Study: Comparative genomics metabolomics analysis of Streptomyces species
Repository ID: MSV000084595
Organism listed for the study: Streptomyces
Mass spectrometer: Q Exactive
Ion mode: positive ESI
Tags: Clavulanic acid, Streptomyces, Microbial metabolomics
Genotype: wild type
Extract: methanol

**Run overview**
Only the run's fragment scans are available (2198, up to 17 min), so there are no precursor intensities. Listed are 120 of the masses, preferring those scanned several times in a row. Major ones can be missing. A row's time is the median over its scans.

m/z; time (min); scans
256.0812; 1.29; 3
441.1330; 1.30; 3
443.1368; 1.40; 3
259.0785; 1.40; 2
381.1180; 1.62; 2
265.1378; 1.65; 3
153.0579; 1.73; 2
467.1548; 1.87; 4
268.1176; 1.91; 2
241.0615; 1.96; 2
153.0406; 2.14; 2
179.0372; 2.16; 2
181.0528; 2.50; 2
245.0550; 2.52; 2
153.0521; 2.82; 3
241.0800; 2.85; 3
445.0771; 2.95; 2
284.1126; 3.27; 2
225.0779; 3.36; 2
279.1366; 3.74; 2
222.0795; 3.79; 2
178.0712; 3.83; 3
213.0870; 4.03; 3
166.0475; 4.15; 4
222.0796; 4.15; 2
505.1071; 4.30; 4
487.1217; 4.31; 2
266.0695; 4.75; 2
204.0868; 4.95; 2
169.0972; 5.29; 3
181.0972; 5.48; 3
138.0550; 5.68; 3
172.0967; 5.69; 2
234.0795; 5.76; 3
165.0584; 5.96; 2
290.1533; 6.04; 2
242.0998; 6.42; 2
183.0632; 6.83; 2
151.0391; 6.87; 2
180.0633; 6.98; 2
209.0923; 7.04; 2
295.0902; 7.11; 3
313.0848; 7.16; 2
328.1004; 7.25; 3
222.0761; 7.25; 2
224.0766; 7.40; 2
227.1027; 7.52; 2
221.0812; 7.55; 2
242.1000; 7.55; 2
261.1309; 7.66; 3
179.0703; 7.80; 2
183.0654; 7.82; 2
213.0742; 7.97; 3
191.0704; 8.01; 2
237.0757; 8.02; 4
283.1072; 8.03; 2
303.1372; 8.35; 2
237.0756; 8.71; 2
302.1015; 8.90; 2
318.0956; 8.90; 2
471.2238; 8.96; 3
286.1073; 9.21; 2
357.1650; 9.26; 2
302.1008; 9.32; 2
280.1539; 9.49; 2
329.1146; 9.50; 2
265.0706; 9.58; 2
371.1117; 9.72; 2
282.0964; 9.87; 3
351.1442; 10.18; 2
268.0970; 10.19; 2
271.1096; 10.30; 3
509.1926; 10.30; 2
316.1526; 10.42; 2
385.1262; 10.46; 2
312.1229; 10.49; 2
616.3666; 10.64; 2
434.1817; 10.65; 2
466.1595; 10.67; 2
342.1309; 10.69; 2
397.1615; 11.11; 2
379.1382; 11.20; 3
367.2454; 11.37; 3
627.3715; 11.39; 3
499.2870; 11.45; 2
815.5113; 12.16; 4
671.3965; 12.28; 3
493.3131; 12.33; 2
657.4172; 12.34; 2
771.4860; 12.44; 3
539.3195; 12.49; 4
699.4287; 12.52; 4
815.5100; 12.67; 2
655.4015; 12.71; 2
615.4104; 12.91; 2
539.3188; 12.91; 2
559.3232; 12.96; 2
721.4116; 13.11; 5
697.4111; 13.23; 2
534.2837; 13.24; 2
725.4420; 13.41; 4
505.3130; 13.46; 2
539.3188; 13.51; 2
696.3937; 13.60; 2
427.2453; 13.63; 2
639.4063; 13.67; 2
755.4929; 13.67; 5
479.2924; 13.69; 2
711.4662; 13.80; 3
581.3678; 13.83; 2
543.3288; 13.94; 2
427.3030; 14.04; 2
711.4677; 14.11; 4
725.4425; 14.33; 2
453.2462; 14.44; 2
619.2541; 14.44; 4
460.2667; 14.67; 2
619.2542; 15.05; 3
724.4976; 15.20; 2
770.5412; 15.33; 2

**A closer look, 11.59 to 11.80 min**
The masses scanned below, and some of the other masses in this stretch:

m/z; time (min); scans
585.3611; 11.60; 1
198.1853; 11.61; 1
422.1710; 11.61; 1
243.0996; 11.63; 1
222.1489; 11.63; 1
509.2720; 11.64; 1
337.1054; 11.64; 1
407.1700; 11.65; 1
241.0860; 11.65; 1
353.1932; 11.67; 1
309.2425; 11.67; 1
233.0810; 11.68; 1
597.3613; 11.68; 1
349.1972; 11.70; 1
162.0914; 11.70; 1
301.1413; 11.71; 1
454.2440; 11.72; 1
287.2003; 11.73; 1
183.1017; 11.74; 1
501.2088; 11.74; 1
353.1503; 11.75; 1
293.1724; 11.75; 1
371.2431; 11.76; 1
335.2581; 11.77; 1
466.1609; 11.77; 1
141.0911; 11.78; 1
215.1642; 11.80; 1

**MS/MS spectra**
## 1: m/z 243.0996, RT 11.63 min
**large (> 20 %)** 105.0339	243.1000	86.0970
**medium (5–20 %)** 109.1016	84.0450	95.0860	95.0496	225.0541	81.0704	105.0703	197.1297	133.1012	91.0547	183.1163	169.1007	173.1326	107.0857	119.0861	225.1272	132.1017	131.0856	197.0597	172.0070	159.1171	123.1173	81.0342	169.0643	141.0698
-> By mass alone: 159.1171 C12H15+, 141.0698 C11H9+, 133.1012 C10H13+, 131.0856 C10H11+, 123.1173 C9H15+, 119.0861 C9H11+, 109.1016 C8H13+, 107.0857 C8H11+, 105.0703 C8H9+, 95.0860 C7H11+, 95.0496 C6H7O+, 91.0547 C7H7+, 86.0970 C5H12N+, 84.0450 C4H6NO+, 81.0704 C6H9+, 81.0342 C5H5O+.

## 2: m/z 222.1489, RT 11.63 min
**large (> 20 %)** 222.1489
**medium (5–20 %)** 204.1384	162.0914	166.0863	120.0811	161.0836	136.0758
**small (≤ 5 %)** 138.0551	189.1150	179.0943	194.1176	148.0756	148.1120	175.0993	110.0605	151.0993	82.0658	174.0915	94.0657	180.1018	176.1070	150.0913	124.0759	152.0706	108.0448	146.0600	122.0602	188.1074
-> Composition C13H20NO2+; not identified further. Estimated probability 0.97.
Peak formulas, by exact mass:
82.0658 C5H8N+ (C8H12O2 lost)
94.0657 C6H8N+ (C7H12O2 lost)
108.0448 C6H6NO+ (C7H14O lost)
110.0605 C6H8NO+ (C7H12O lost)
120.0811 C8H10N+ (C5H10O2 lost)
122.0602 C7H8NO+ (C6H12O lost)
124.0759 C7H10NO+ (C6H10O lost)
136.0758 C8H10NO+ (C5H10O lost)
138.0551 C7H8NO2+ (C6H12 lost)
148.0756 C9H10NO+ (C4H10O lost)
148.1120 C10H14N+ (C3H6O2 lost)
150.0913 C9H12NO+ (C4H8O lost)
151.0993 C9H13NO+•
152.0706 C8H10NO2+ (C5H10 lost)
161.0836 C10H11NO+•
162.0914 C10H12NO+ (C3H8O lost)
166.0863 C9H12NO2+ (C4H8 lost)
174.0915 C11H12NO+
175.0993 C11H13NO+•
176.1070 C11H14NO+ (C2H6O lost)
179.0943 C10H13NO2+•
180.1018 C10H14NO2+ (C3H6 lost)
188.1074 C12H14NO+
189.1150 C12H15NO+•
194.1176 C11H16NO2+ (C2H4 lost)
204.1384 C13H18NO+ (H2O lost)
222.1489 precursor

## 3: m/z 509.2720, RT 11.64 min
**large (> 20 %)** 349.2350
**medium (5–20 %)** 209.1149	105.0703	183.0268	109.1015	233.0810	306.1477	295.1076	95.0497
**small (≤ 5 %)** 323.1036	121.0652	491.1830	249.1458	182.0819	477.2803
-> Ion formula probably C25H42NaO9+. Estimated probability 0.83.
Peak formulas, by exact mass:
95.0497 C6H7O+
105.0703 C8H9+
109.1015 C8H13+
121.0652 C8H9O+
183.0268 C6H8NaO5+
209.1149 C10H18NaO3+
233.0810 C13H13O4+
249.1458 C13H22NaO3+
349.2350 C19H34NaO4+ (C6H8O5 lost)

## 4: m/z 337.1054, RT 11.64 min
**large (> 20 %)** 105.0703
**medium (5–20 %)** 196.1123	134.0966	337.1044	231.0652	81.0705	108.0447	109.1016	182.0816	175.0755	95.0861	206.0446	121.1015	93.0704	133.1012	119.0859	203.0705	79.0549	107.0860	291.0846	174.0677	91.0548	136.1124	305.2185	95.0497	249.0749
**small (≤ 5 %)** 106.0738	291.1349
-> Ion formula probably C18H18NaO5+. This spectrum alone may not be enough to confirm it. Estimated probability 0.61.
Peak formulas, by exact mass:
79.0549 C6H7+
81.0705 C6H9+
91.0548 C7H7+
93.0704 C7H9+
95.0497 C6H7O+
95.0861 C7H11+
105.0703 C8H9+
107.0860 C8H11+
109.1016 C8H13+
119.0859 C9H11+
121.1015 C9H13+
133.1012 C10H13+
175.0755 C11H11O2+ (C7H7NaO3 lost)
203.0705 C12H11O3+ (C6H7NaO2 lost)
231.0652 C13H11O4+ (C5H7NaO lost)
249.0749 C11H14NaO5+ (C7H4 lost)
337.1044 precursor

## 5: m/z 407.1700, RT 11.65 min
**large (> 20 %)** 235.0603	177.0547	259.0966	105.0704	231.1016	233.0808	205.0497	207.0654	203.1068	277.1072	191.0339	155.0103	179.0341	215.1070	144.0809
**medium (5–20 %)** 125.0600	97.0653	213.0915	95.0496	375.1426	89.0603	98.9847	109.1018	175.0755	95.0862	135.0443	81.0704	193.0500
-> Formula candidates: C21H27O8+ 0.88. If right, neutral C21H26O8, [M+H]+. Under C21H27O8+: assigned product ions: 277.1072 C15H17O5+, 259.0966 C15H15O4+, 235.0603 C12H11O5+, 233.0808 C13H13O4+, 231.1016 C14H15O3+, 215.1070 C14H15O2+, 213.0915 C14H13O2+, 207.0654 C11H11O4+, 205.0497 C11H9O4+, 203.1068 C13H15O2+, 193.0500 C10H9O4+, 191.0339 C10H7O4+, 179.0341 C9H7O4+, 177.0547 C10H9O3+, 175.0755 C11H11O2+, 135.0443 C8H7O2+, 125.0600 C7H9O2+, 109.1018 C8H13+, 105.0704 C8H9+, 97.0653 C6H9O+, 95.0862 C7H11+, 95.0496 C6H7O+, 89.0603 C4H9O2+, 81.0704 C6H9+.

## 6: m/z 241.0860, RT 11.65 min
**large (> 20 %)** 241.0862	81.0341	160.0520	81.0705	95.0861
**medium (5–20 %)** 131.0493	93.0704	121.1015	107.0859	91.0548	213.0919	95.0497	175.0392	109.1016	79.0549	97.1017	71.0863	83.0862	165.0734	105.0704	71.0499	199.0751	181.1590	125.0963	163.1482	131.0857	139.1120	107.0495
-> Composition C15H13O3+; not identified further. Estimated probability 0.99.
Peak formulas, by exact mass:
71.0499 C4H7O+ (C11H6O2 lost)
79.0549 C6H7+ (C9H6O3 lost)
81.0341 C5H5O+ (C10H8O2 lost)
91.0548 C7H7+ (C8H6O3 lost)
93.0704 C7H9+ (C8H4O3 lost)
95.0497 C6H7O+ (C9H6O2 lost)
105.0704 C8H9+ (C7H4O3 lost)
107.0495 C7H7O+ (C8H6O2 lost)
131.0493 C9H7O+ (C6H6O2 lost)
160.0520 C10H8O2+•
175.0392 C10H7O3+ (C5H6 lost)
199.0751 C13H11O2+ (C2H2O lost)
213.0919 C14H13O2+ (CO lost)
241.0862 precursor

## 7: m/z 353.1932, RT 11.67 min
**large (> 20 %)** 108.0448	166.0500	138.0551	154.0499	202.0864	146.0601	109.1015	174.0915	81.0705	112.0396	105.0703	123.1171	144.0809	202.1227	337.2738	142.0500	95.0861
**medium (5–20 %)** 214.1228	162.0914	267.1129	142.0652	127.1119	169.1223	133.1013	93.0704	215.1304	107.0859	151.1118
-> By mass alone: 151.1118 C10H15O+, 144.0809 C10H10N+, 142.0652 C10H8N+, 142.0500 C6H8NO3+, 138.0551 C7H8NO2+, 133.1013 C10H13+, 127.1119 C8H15O+, 123.1171 C9H15+, 112.0396 C5H6NO2+, 109.1015 C8H13+, 108.0448 C6H6NO+, 107.0859 C8H11+, 105.0703 C8H9+, 95.0861 C7H11+, 93.0704 C7H9+, 81.0705 C6H9+.

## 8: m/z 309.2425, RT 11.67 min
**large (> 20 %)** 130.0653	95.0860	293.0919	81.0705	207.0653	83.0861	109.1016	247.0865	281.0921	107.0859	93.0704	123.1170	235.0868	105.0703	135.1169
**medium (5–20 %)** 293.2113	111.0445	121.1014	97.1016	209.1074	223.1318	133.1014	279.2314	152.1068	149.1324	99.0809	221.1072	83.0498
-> Composition C19H33O3+; not identified further. Estimated probability 0.99.
Peak formulas, by exact mass:
81.0705 C6H9+
83.0498 C5H7O+
83.0861 C6H11+
93.0704 C7H9+
95.0860 C7H11+
97.1016 C7H13+
99.0809 C6H11O+
105.0703 C8H9+
107.0859 C8H11+
109.1016 C8H13+
111.0445 C6H7O2+ (C13H26O lost)
121.1014 C9H13+ (C10H20O3 lost)
123.1170 C9H15+ (C10H18O3 lost)
133.1014 C10H13+ (C9H20O3 lost)
135.1169 C10H15+ (C9H18O3 lost)
149.1324 C11H17+ (C8H16O3 lost)
293.2113 C18H29O3+ (CH4 lost)

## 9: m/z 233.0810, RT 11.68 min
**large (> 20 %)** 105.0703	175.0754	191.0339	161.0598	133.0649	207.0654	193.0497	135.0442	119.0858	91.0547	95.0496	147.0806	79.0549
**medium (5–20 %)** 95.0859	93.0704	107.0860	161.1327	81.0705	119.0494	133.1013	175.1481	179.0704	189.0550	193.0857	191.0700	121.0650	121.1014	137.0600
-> Composition C13H13O4+; not identified further. Estimated probability 1.00.
Peak formulas, by exact mass:
79.0549 C6H7+ (C7H6O4 lost)
81.0705 C6H9+ (C7H4O4 lost)
91.0547 C7H7+ (C6H6O4 lost)
93.0704 C7H9+ (C6H4O4 lost)
95.0496 C6H7O+ (C7H6O3 lost)
105.0703 C8H9+ (C5H4O4 lost)
119.0494 C8H7O+ (C5H6O3 lost)
119.0858 C9H11+ (C4H2O4 lost)
121.0650 C8H9O+ (C5H4O3 lost)
133.0649 C9H9O+ (C4H4O3 lost)
133.1013 C10H13+ (C3O4 lost)
135.0442 C8H7O2+ (C5H6O2 lost)
137.0600 C8H9O2+ (C5H4O2 lost)
147.0806 C10H11O+ (C3H2O3 lost)
161.0598 C10H9O2+ (C3H4O2 lost)
175.0754 C11H11O2+ (C2H2O2 lost)
179.0704 C10H11O3+ (C3H2O lost)
189.0550 C11H9O3+ (C2H4O lost)
191.0339 C10H7O4+ (C3H6 lost)
191.0700 C11H11O3+ (C2H2O lost)
193.0497 C10H9O4+ (C3H4 lost)
207.0654 C11H11O4+ (C2H2 lost)

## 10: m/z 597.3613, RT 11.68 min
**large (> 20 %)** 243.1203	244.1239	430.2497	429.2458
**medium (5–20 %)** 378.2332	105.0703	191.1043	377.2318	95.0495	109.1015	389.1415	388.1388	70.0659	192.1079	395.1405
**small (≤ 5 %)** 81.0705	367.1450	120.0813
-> By mass alone: 109.1015 C8H13+, 105.0703 C8H9+, 95.0495 C6H7O+.

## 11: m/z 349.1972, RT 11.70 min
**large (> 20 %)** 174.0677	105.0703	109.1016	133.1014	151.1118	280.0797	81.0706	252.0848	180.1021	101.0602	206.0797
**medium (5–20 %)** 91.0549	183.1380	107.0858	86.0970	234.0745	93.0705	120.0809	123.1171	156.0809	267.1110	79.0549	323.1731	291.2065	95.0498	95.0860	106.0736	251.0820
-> By mass alone: 151.1118 C10H15O+, 133.1014 C10H13+, 123.1171 C9H15+, 120.0809 C8H10N+, 109.1016 C8H13+, 107.0858 C8H11+, 105.0703 C8H9+, 101.0602 C5H9O2+, 95.0860 C7H11+, 95.0498 C6H7O+, 93.0705 C7H9+, 91.0549 C7H7+, 86.0970 C5H12N+, 81.0706 C6H9+, 79.0549 C6H7+.

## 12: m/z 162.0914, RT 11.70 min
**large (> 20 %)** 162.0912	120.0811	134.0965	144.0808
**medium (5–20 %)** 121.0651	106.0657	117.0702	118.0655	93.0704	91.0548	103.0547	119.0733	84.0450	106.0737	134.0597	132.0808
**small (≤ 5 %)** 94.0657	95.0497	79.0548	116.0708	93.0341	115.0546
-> Composition C10H12NO+; not identified further. Estimated probability 1.00.
Peak formulas, by exact mass:
79.0548 C6H7+ (C4H5NO lost)
84.0450 C4H6NO+ (C6H6 lost)
91.0548 C7H7+ (C3H5NO lost)
93.0341 C6H5O+ (C4H7N lost)
93.0704 C7H9+ (C3H3NO lost)
94.0657 C6H8N+ (C4H4O lost)
95.0497 C6H7O+ (C4H5N lost)
103.0547 C8H7+ (C2H5NO lost)
106.0657 C7H8N+ (C3H4O lost)
115.0546 C9H7+ (CH5NO lost)
117.0702 C9H9+ (CH3NO lost)
118.0655 C8H8N+ (C2H4O lost)
120.0811 C8H10N+ (C2H2O lost)
121.0651 C8H9O+ (C2H3N lost)
132.0808 C9H10N+ (CH2O lost)
134.0597 C8H8NO+ (C2H4 lost)
134.0965 C9H12N+ (CO lost)
144.0808 C10H10N+ (H2O lost)
162.0912 precursor

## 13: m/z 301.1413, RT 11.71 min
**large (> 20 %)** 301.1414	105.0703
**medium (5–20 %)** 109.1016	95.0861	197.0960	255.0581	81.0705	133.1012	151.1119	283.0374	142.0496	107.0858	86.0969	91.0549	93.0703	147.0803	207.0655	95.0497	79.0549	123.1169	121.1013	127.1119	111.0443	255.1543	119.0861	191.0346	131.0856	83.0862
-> By mass alone: 151.1119 C10H15O+, 133.1012 C10H13+, 131.0856 C10H11+, 127.1119 C8H15O+, 123.1169 C9H15+, 121.1013 C9H13+, 119.0861 C9H11+, 111.0443 C6H7O2+, 109.1016 C8H13+, 107.0858 C8H11+, 105.0703 C8H9+, 95.0861 C7H11+, 95.0497 C6H7O+, 93.0703 C7H9+, 91.0549 C7H7+, 86.0969 C5H12N+, 83.0862 C6H11+, 81.0705 C6H9+, 79.0549 C6H7+.

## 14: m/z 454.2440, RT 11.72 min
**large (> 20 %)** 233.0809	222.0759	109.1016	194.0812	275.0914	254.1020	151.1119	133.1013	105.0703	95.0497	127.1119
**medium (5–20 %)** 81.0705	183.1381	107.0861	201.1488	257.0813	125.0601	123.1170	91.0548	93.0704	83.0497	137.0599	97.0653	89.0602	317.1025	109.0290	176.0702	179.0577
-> Formula candidates: C23H36NO8+ 0.62. If right, neutral C23H32O8, [M+NH4]+. Under C23H36NO8+: assigned ions: 233.0809 C13H13O4+, 222.0759 C11H12NO4+, 201.1488 C11H21O3+, 194.0812 C10H12NO3+, 183.1381 C11H19O2+, 176.0702 C10H10NO2+, 151.1119 C10H15O+, 137.0599 C8H9O2+, 133.1013 C10H13+, 127.1119 C8H15O+, 125.0601 C7H9O2+, 123.1170 C9H15+, 109.1016 C8H13+, 109.0290 C6H5O2+, 107.0861 C8H11+, 105.0703 C8H9+, 97.0653 C6H9O+, 95.0497 C6H7O+, 93.0704 C7H9+, 91.0548 C7H7+, 89.0602 C4H9O2+, 83.0497 C5H7O+, 81.0705 C6H9+.

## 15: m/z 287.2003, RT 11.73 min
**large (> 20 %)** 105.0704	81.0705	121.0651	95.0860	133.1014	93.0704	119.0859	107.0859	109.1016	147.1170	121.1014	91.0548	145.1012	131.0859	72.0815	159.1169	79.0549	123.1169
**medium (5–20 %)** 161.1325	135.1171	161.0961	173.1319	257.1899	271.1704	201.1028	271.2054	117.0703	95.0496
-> Composition C19H27O2+; not identified further. Estimated probability 0.98.
Peak formulas, by exact mass:
79.0549 C6H7+
81.0705 C6H9+
91.0548 C7H7+ (C12H20O2 lost)
93.0704 C7H9+ (C12H18O2 lost)
95.0496 C6H7O+ (C13H20O lost)
95.0860 C7H11+ (C12H16O2 lost)
105.0704 C8H9+ (C11H18O2 lost)
107.0859 C8H11+ (C11H16O2 lost)
109.1016 C8H13+ (C11H14O2 lost)
117.0703 C9H9+ (C10H18O2 lost)
119.0859 C9H11+ (C10H16O2 lost)
121.0651 C8H9O+ (C11H18O lost)
121.1014 C9H13+ (C10H14O2 lost)
123.1169 C9H15+ (C10H12O2 lost)
131.0859 C10H11+ (C9H16O2 lost)
133.1014 C10H13+ (C9H14O2 lost)
135.1171 C10H15+ (C9H12O2 lost)
145.1012 C11H13+ (C8H14O2 lost)
147.1170 C11H15+ (C8H12O2 lost)
159.1169 C12H15+ (C7H12O2 lost)
161.0961 C11H13O+ (C8H14O lost)
161.1325 C12H17+ (C7H10O2 lost)
257.1899 C18H25O+ (CH2O lost)
271.1704 C18H23O2+ (CH4 lost)

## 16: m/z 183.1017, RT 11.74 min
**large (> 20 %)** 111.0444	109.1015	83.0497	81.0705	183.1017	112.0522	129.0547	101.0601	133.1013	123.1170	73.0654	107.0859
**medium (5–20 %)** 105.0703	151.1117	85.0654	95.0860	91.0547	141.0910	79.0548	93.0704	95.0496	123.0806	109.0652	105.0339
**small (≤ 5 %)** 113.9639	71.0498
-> Composition C10H15O3+; not identified further. Estimated probability 1.00.
Peak formulas, by exact mass:
71.0498 C4H7O+ (C6H8O2 lost)
73.0654 C4H9O+ (C6H6O2 lost)
79.0548 C6H7+ (C4H8O3 lost)
81.0705 C6H9+ (C4H6O3 lost)
83.0497 C5H7O+ (C5H8O2 lost)
85.0654 C5H9O+ (C5H6O2 lost)
91.0547 C7H7+ (C3H8O3 lost)
93.0704 C7H9+ (C3H6O3 lost)
95.0496 C6H7O+ (C4H8O2 lost)
95.0860 C7H11+ (C3H4O3 lost)
101.0601 C5H9O2+ (C5H6O lost)
105.0339 C7H5O+
105.0703 C8H9+ (C2H6O3 lost)
107.0859 C8H11+ (C2H4O3 lost)
109.0652 C7H9O+ (C3H6O2 lost)
109.1015 C8H13+ (C2H2O3 lost)
111.0444 C6H7O2+ (C4H8O lost)
123.0806 C8H11O+ (C2H4O2 lost)
129.0547 C6H9O3+ (C4H6 lost)
141.0910 C8H13O2+ (C2H2O lost)
183.1017 precursor

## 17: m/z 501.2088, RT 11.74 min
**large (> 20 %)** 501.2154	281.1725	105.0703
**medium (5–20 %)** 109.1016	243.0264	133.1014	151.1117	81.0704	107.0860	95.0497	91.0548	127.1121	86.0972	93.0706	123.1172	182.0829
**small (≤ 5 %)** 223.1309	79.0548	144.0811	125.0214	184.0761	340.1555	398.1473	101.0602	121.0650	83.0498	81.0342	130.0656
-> By mass alone: 151.1117 C10H15O+, 144.0811 C10H10N+, 133.1014 C10H13+, 127.1121 C8H15O+, 123.1172 C9H15+, 121.0650 C8H9O+, 109.1016 C8H13+, 107.0860 C8H11+, 105.0703 C8H9+, 101.0602 C5H9O2+, 95.0497 C6H7O+, 93.0706 C7H9+, 91.0548 C7H7+, 86.0972 C5H12N+, 83.0498 C5H7O+, 81.0704 C6H9+, 79.0548 C6H7+.

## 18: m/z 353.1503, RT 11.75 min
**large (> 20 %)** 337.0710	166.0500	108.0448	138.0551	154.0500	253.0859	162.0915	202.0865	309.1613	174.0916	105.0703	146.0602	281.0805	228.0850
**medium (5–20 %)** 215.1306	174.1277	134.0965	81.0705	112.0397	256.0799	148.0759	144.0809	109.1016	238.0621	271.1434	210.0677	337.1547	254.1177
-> Ion formula probably C20H21N2O4+. A better scan would help confirm this. Estimated probability 0.67.
Peak formulas, by exact mass:
81.0705 C6H9+
105.0703 C8H9+
108.0448 C6H6NO+
109.1016 C8H13+
112.0397 C5H6NO2+
134.0965 C9H12N+
138.0551 C7H8NO2+
144.0809 C10H10N+
146.0602 C9H8NO+
148.0759 C9H10NO+
154.0500 C7H8NO3+ (C13H13NO lost)
162.0915 C10H12NO+ (C10H9NO3 lost)
166.0500 C8H8NO3+ (C12H13NO lost)
174.0916 C11H12NO+ (C9H9NO3 lost)
174.1277 C12H16N+ (C8H5NO4 lost)
202.0865 C12H12NO2+ (C8H9NO2 lost)
210.0677 C14H10O2+•
215.1306 C14H17NO+•
238.0621 C15H10O3+•
253.0859 C16H13O3+ (C4H8N2O lost)
254.1177 C16H16NO2+ (C4H5NO2 lost)
309.1613 C19H21N2O2+ (CO2 lost)

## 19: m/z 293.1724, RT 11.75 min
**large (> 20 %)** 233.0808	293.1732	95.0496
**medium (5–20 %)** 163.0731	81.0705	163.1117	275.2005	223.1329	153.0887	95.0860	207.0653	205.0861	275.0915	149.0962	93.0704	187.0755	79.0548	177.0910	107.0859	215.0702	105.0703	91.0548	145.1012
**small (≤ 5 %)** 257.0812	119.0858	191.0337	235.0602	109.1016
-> Composition C15H26NaO4+; not identified further. A better scan would help confirm this.

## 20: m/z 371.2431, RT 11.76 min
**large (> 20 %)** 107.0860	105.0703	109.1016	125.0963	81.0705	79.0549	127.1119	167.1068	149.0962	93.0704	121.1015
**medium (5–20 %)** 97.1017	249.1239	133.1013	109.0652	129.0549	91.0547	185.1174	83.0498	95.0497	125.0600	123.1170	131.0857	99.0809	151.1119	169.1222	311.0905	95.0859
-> Ion formula probably C20H35O6+. Estimated probability 0.79.
Peak formulas, by exact mass:
79.0549 C6H7+
81.0705 C6H9+
83.0498 C5H7O+
91.0547 C7H7+
93.0704 C7H9+
95.0497 C6H7O+
95.0859 C7H11+
97.1017 C7H13+
99.0809 C6H11O+
105.0703 C8H9+
107.0860 C8H11+
109.0652 C7H9O+
109.1016 C8H13+
121.1015 C9H13+
123.1170 C9H15+
125.0600 C7H9O2+
125.0963 C8H13O+
127.1119 C8H15O+
129.0549 C6H9O3+
131.0857 C10H11+
133.1013 C10H13+
149.0962 C10H13O+
151.1119 C10H15O+
167.1068 C10H15O2+
169.1222 C10H17O2+
185.1174 C10H17O3+ (C10H18O3 lost)

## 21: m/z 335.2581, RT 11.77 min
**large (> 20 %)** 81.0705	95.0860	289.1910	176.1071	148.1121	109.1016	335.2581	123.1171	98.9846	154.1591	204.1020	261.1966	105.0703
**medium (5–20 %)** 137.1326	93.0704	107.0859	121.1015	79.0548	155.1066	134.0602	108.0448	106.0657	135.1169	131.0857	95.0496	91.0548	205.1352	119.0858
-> Composition C21H35O3+; not identified further. Estimated probability 0.97.
Peak formulas, by exact mass:
79.0548 C6H7+
81.0705 C6H9+
91.0548 C7H7+
93.0704 C7H9+
95.0496 C6H7O+
95.0860 C7H11+
105.0703 C8H9+
107.0859 C8H11+
109.1016 C8H13+
119.0858 C9H11+
121.1015 C9H13+
123.1171 C9H15+
131.0857 C10H11+
135.1169 C10H15+
137.1326 C10H17+ (C11H18O3 lost)
155.1066 C9H15O2+ (C12H20O lost)
335.2581 precursor

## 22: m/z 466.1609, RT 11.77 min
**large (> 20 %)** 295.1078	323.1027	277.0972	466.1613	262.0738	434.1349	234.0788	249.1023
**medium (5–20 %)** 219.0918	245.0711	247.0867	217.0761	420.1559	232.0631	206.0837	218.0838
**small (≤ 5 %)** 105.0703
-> Formula only (level 4): C24H23N3O7, [M+H]+.
Peak formulas, by exact mass:
105.0703 C8H9+
217.0761 C15H9N2+
219.0918 C15H11N2+
234.0788 C15H10N2O+•
245.0711 C16H9N2O+
247.0867 C16H11N2O+
249.1023 C16H13N2O+
262.0738 C16H10N2O2+•
277.0972 C17H13N2O2+ (C7H11NO5 lost)
295.1078 C17H15N2O3+ (C7H9NO4 lost)
323.1027 C18H15N2O4+ (C6H9NO3 lost)
420.1559 C23H22N3O5+ (CH2O2 lost)
434.1349 C23H20N3O6+ (CH4O lost)
466.1613 precursor

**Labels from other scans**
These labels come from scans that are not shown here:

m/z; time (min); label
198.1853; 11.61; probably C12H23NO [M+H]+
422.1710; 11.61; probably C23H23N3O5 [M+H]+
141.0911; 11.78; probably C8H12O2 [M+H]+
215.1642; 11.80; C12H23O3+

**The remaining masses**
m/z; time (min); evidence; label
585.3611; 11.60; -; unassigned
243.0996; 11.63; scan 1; unassigned
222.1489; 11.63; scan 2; C13H20NO2+
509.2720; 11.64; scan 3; tentatively C25H42NaO9+
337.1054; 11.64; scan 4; tentatively C18H18NaO5+
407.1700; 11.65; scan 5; unassigned
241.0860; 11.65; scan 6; C15H13O3+
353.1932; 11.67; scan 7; unassigned
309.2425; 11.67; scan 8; C19H33O3+
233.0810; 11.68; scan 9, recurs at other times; C13H13O4+ (perhaps background, or a peak's tail)
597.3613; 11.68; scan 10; unassigned
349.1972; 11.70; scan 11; unassigned
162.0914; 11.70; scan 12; C10H12NO+
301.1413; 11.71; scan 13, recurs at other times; unassigned (perhaps background, or a peak's tail)
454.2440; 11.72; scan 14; unassigned
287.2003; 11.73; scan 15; C19H27O2+
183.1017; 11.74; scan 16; C10H15O3+
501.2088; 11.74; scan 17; unassigned
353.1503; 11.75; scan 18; tentatively C20H21N2O4+
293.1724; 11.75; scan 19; probably C15H26NaO4+
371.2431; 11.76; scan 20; tentatively C20H35O6+
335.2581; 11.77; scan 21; C21H35O3+
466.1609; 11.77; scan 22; probably C24H23N3O7 [M+H]+